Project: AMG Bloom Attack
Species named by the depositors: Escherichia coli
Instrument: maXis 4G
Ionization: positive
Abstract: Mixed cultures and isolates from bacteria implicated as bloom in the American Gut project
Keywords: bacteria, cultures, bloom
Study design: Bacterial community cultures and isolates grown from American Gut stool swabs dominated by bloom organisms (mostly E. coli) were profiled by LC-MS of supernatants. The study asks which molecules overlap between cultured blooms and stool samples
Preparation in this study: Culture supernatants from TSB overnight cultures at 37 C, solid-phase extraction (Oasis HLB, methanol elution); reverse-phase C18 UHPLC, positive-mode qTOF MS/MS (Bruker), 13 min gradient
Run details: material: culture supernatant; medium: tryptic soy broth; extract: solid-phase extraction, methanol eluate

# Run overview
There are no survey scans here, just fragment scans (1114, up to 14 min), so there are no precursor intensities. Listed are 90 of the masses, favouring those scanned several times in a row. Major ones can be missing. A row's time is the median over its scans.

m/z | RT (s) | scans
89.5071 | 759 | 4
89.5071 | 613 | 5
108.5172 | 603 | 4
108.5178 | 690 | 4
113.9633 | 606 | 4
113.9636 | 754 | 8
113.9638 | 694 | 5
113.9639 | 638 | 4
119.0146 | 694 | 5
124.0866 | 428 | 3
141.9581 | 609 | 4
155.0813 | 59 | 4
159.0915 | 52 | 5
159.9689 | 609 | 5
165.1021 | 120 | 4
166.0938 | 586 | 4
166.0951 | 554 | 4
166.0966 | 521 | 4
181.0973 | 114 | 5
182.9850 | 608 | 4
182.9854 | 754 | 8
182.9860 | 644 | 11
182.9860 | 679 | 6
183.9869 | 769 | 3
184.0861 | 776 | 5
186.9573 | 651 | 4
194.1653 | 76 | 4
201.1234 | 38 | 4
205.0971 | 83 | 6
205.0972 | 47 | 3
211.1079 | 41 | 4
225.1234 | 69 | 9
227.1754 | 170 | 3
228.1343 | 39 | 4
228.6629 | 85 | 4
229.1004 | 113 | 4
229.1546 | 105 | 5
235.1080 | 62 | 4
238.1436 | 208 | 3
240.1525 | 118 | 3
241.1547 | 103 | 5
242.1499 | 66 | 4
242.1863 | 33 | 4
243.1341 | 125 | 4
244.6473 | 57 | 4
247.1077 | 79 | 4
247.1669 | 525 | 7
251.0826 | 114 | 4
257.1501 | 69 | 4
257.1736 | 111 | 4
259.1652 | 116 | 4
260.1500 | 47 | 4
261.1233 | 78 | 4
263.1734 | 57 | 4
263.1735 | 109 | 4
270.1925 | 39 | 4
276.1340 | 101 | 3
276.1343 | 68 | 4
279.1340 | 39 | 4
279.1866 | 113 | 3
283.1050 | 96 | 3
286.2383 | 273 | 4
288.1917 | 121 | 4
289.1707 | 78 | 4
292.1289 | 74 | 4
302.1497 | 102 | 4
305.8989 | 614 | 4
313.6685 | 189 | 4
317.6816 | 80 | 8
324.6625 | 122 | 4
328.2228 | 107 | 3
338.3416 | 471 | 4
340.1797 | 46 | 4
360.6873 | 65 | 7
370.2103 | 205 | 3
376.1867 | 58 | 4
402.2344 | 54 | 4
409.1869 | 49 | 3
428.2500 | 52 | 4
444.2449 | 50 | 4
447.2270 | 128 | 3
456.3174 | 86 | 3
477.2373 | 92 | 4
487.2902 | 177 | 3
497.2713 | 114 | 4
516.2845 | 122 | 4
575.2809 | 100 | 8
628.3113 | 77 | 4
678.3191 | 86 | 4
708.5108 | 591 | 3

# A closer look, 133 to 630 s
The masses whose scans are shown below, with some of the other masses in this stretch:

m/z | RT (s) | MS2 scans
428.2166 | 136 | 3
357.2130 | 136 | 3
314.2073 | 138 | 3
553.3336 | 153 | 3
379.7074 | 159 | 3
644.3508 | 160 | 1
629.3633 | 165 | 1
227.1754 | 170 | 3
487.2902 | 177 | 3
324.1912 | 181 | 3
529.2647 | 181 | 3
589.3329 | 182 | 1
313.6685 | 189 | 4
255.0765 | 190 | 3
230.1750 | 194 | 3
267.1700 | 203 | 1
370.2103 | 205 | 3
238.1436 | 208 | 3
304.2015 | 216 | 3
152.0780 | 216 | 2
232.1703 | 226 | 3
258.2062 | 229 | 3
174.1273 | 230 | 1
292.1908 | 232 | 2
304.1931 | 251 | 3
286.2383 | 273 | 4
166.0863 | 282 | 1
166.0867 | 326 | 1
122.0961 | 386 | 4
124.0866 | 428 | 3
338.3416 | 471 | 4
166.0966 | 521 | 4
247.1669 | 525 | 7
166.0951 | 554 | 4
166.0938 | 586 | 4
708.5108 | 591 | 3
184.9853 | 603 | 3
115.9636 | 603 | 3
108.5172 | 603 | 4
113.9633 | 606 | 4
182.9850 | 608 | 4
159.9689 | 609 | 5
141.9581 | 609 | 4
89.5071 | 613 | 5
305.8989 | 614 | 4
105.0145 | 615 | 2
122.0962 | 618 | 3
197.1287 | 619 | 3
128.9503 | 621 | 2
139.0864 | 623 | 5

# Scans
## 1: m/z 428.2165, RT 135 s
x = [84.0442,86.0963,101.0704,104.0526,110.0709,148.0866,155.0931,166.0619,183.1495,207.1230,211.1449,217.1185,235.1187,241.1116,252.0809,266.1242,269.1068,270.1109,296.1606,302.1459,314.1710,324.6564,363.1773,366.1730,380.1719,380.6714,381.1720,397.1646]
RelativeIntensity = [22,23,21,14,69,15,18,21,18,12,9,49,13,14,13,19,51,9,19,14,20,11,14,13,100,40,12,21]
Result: Small ions: 148.0866 C8H10N3+, 110.0709 C5H8N3+, 101.0704 C4H9N2O+, 86.0963 C5H12N+, 84.0442 C4H6NO+. Often a marker: 110.0709 (histidine immonium), 86.0963 (leucine or isoleucine immonium), 84.0442 (glutamate or glutamine fragment); isomers are possible. No confident formula. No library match.

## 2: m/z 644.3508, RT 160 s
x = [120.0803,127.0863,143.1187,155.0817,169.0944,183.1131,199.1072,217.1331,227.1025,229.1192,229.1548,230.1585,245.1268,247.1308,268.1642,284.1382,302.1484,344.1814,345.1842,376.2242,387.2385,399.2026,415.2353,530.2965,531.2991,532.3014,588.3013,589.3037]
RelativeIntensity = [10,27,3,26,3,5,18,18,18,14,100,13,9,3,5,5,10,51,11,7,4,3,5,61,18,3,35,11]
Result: Small ions: 155.0817 C7H11N2O2+, 127.0863 C6H11N2O+, 120.0803 C8H10N+. No confident formula. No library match.

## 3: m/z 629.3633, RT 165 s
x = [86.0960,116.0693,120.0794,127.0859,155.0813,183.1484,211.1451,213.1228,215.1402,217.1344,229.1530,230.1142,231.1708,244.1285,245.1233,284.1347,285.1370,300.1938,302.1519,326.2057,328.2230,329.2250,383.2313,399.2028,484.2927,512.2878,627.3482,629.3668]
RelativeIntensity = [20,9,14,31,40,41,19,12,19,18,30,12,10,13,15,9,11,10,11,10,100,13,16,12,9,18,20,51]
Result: [M+H]+ of C32H48N6O7; a weak lead is CCC(C)C(NC(=O)C1CCCN1C(=O)C(Cc1ccccc1)NC(=O)C1CCCN1C(=O)CN)C(=O)NC(C(=O)O)C(C)C or something close to it. Confidence 0.51. Class: Polypeptides.
Ranked candidates for C32H48N6O7 [M+H]+: CCC(C)C(NC(=O)C1CCCN1C(=O)C(Cc1ccccc1)NC(=O)C1CCCN1C(=O)CN)C(=O)NC(C(=O)O)C(C)C (0.28); CC(C)CC(NC(=O)C1CCCN1C(=O)C(Cc1ccccc1)NC(=O)C1CCCN1C(=O)CN)C(=O)NC(C(=O)O)C(C)C (in silico) (0.05); not listed (0.67)
Assigned peaks: 86.0960 C5H12N+; 127.0859 C6H11N2O+; 155.0813 C7H11N2O2+; 183.1484 C10H19N2O+; 213.1228 C10H17N2O3+; 244.1285 C10H18N3O4+; 245.1233 C9H17N4O4+; 284.1347 C11H18N5O4+; 285.1370 C20H17N2+; 302.1519 C19H18N4+•; 326.2057 C16H28N3O4+; 328.2230 C16H30N3O4+; 383.2313 C23H31N2O3+; 399.2028 C21H27N4O4+; 629.3668 C32H49N6O7+ precursor

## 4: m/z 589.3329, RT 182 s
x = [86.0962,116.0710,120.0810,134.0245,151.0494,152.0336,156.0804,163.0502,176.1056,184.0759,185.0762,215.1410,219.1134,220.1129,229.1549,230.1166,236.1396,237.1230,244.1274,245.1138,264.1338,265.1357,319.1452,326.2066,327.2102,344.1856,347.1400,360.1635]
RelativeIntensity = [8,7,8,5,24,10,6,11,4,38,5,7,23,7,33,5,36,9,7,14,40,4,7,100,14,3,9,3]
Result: Small ions: 156.0804 C11H10N+, 120.0810 C8H10N+, 116.0710 C5H10NO2+, 86.0962 C5H12N+. No confident formula. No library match.

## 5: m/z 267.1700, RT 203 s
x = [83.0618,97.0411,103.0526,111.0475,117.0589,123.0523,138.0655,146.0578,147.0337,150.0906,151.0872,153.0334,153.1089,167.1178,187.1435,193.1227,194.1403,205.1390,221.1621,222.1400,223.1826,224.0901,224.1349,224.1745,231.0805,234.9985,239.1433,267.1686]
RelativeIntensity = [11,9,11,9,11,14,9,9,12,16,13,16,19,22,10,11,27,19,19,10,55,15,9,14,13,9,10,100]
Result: Tentative composition C14H23N2O3+.

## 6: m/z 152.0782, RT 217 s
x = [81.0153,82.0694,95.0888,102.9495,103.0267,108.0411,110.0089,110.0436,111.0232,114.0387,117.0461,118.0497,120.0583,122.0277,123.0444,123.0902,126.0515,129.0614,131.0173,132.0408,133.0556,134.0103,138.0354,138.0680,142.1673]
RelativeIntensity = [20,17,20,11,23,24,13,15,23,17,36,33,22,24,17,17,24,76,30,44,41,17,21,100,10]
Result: No confident formula. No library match.

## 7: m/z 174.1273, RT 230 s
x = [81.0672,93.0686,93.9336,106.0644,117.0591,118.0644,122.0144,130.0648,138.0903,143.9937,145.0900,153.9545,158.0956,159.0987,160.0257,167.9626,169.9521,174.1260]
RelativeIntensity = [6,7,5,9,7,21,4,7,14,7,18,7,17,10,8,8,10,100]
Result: Likely formula C12H15N ([M+H]+, ion C12H16N+).

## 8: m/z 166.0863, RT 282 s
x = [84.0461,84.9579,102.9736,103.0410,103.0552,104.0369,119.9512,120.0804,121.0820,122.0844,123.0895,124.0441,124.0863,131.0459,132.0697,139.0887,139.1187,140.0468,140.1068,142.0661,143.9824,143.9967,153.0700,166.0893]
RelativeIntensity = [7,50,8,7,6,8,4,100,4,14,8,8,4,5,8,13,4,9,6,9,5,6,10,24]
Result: Ion formula C9H12NO2+; adduct and structure open. Confidence 1.00.
Ranked candidates: Cinnamic acid, O=C(O)C=Cc1ccccc1 as [M+NH4]+ (0.22); Phenylalanine, NC(Cc1ccccc1)C(=O)O as [M+H]+ (0.09); not listed (0.69)
Assigned peaks: 120.0804 C8H10N+

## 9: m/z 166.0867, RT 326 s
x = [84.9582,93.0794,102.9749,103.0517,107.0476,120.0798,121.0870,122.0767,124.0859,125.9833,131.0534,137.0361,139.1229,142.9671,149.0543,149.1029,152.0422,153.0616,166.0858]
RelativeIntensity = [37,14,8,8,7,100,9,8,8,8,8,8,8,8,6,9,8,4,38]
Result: Likely formula C9H11NO2 ([M+H]+, ion C9H12NO2+). This scan alone may not settle the call. Confidence 0.88.
Ranked candidates for C9H11NO2 [M+H]+: Phenylalanine, NC(Cc1ccccc1)C(=O)O (0.19); not listed (0.81)
Assigned peaks: 120.0798 C8H10N+; 166.0858 C9H12NO2+ precursor

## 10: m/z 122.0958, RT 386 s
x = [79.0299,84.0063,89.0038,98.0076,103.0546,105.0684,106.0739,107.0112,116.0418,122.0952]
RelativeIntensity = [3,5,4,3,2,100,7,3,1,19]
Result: Ion formula C8H12N+; adduct and structure open. This scan alone may not settle the call.

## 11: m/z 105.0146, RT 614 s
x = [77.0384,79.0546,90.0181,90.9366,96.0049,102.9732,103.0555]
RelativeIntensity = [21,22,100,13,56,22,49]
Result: No confident formula. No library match.

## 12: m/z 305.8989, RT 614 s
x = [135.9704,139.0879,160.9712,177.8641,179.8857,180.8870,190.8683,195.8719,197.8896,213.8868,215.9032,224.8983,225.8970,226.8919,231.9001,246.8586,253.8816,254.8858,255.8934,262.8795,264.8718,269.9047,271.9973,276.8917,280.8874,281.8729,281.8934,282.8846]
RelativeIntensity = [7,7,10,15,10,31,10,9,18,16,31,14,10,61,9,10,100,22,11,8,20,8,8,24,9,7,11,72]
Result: Likely inorganic or metal-containing ion. Confidence 0.80.

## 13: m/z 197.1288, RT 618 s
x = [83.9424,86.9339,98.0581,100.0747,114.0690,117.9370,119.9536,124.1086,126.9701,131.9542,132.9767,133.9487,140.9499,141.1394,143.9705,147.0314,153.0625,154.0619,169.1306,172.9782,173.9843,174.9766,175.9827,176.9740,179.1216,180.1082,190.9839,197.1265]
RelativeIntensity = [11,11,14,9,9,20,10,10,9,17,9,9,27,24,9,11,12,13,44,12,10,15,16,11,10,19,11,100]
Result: Tentative composition C10H17N2O2+. This scan alone may not settle the call. Some main peaks are unassigned, so the spectrum may be mixed.

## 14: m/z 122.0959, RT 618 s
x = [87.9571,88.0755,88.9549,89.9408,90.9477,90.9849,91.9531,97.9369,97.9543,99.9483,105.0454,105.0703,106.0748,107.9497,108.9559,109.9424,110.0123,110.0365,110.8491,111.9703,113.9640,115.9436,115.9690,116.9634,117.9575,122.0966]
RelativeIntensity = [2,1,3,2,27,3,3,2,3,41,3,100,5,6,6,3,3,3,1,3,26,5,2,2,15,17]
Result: Ion formula C8H12N+; adduct and structure open.

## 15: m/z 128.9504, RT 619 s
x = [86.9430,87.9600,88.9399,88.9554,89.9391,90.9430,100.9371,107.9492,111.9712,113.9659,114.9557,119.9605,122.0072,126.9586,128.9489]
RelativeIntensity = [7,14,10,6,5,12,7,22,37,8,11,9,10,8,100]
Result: Likely inorganic or metal-containing ion. Confidence 0.65.

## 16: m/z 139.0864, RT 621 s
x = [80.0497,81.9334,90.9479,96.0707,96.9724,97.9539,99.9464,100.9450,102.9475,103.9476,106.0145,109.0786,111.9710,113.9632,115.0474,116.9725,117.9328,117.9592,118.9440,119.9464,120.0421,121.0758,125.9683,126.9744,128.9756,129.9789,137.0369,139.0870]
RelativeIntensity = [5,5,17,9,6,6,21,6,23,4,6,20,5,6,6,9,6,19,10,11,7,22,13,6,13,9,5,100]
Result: Tentative composition C7H11N2O+.

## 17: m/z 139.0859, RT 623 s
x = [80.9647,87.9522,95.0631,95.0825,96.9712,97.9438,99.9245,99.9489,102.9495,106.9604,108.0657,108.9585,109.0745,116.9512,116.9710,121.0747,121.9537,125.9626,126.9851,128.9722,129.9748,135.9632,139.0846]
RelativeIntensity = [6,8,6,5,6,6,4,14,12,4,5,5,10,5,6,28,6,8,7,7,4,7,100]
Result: Losses from the precursor: H2O to 121.0747, CH2O to 109.0745. Small ions: 108.0657 C3H10NO3+. No confident formula. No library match.

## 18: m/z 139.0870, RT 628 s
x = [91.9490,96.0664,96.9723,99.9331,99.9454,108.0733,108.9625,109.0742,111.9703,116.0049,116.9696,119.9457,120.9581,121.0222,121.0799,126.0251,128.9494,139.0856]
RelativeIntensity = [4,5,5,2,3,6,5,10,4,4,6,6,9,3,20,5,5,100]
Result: Ion formula C7H11N2O+; adduct and structure open. This scan alone may not settle the call.

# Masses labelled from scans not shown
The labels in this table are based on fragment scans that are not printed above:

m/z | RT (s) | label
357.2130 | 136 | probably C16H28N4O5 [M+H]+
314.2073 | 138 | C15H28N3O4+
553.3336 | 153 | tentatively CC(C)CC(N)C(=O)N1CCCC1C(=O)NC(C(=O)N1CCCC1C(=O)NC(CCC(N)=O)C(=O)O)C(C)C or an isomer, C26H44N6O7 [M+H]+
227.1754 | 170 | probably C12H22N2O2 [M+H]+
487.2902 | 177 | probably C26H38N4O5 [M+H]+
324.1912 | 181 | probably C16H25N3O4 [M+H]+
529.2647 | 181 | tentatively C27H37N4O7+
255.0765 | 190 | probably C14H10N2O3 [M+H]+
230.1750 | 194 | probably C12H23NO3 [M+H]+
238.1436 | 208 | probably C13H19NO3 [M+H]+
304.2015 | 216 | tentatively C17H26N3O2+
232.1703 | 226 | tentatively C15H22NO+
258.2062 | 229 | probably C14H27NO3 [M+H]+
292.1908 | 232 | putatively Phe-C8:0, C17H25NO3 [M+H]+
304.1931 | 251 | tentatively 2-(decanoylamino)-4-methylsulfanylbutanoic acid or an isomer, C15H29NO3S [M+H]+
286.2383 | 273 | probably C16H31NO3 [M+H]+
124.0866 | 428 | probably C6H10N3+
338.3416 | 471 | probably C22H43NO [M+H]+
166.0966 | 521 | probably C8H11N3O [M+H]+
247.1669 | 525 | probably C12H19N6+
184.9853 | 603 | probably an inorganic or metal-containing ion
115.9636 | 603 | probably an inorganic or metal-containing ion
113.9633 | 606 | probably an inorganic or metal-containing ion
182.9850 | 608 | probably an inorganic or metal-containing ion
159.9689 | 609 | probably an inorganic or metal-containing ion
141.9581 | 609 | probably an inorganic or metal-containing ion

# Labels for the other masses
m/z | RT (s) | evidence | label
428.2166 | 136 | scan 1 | not assigned
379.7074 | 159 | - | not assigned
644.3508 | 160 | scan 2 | not assigned
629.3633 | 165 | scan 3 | tentatively CCC(C)C(NC(=O)C1CCCN1C(=O)C(Cc1ccccc1)NC(=O)C1CCCN1C(=O)CN)C(=O)NC(C(=O)O)C(C)C or an isomer, C32H48N6O7 [M+H]+
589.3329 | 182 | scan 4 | not assigned
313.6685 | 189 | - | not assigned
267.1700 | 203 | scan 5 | tentatively C14H23N2O3+
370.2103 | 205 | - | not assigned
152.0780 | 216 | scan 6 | not assigned
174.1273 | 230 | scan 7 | probably C12H15N [M+H]+
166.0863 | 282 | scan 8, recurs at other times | C9H12NO2+ (perhaps background, or a peak's tail)
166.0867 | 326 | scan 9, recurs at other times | probably C9H11NO2 [M+H]+ (perhaps background, or a peak's tail)
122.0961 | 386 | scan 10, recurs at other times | probably C8H12N+ (perhaps background, or a peak's tail)
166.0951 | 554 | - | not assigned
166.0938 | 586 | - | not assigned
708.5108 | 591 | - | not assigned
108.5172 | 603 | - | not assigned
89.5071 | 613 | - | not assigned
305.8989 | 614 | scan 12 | probably an inorganic or metal-containing ion
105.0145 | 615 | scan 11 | not assigned
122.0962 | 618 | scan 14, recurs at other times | probably C8H12N+ (perhaps background, or a peak's tail)
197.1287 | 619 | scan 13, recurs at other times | tentatively C10H17N2O2+ (the spectrum may be mixed) (perhaps background, or a peak's tail)
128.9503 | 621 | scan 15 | probably an inorganic or metal-containing ion
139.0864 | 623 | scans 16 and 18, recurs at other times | tentatively C7H11N2O+ (perhaps background, or a peak's tail)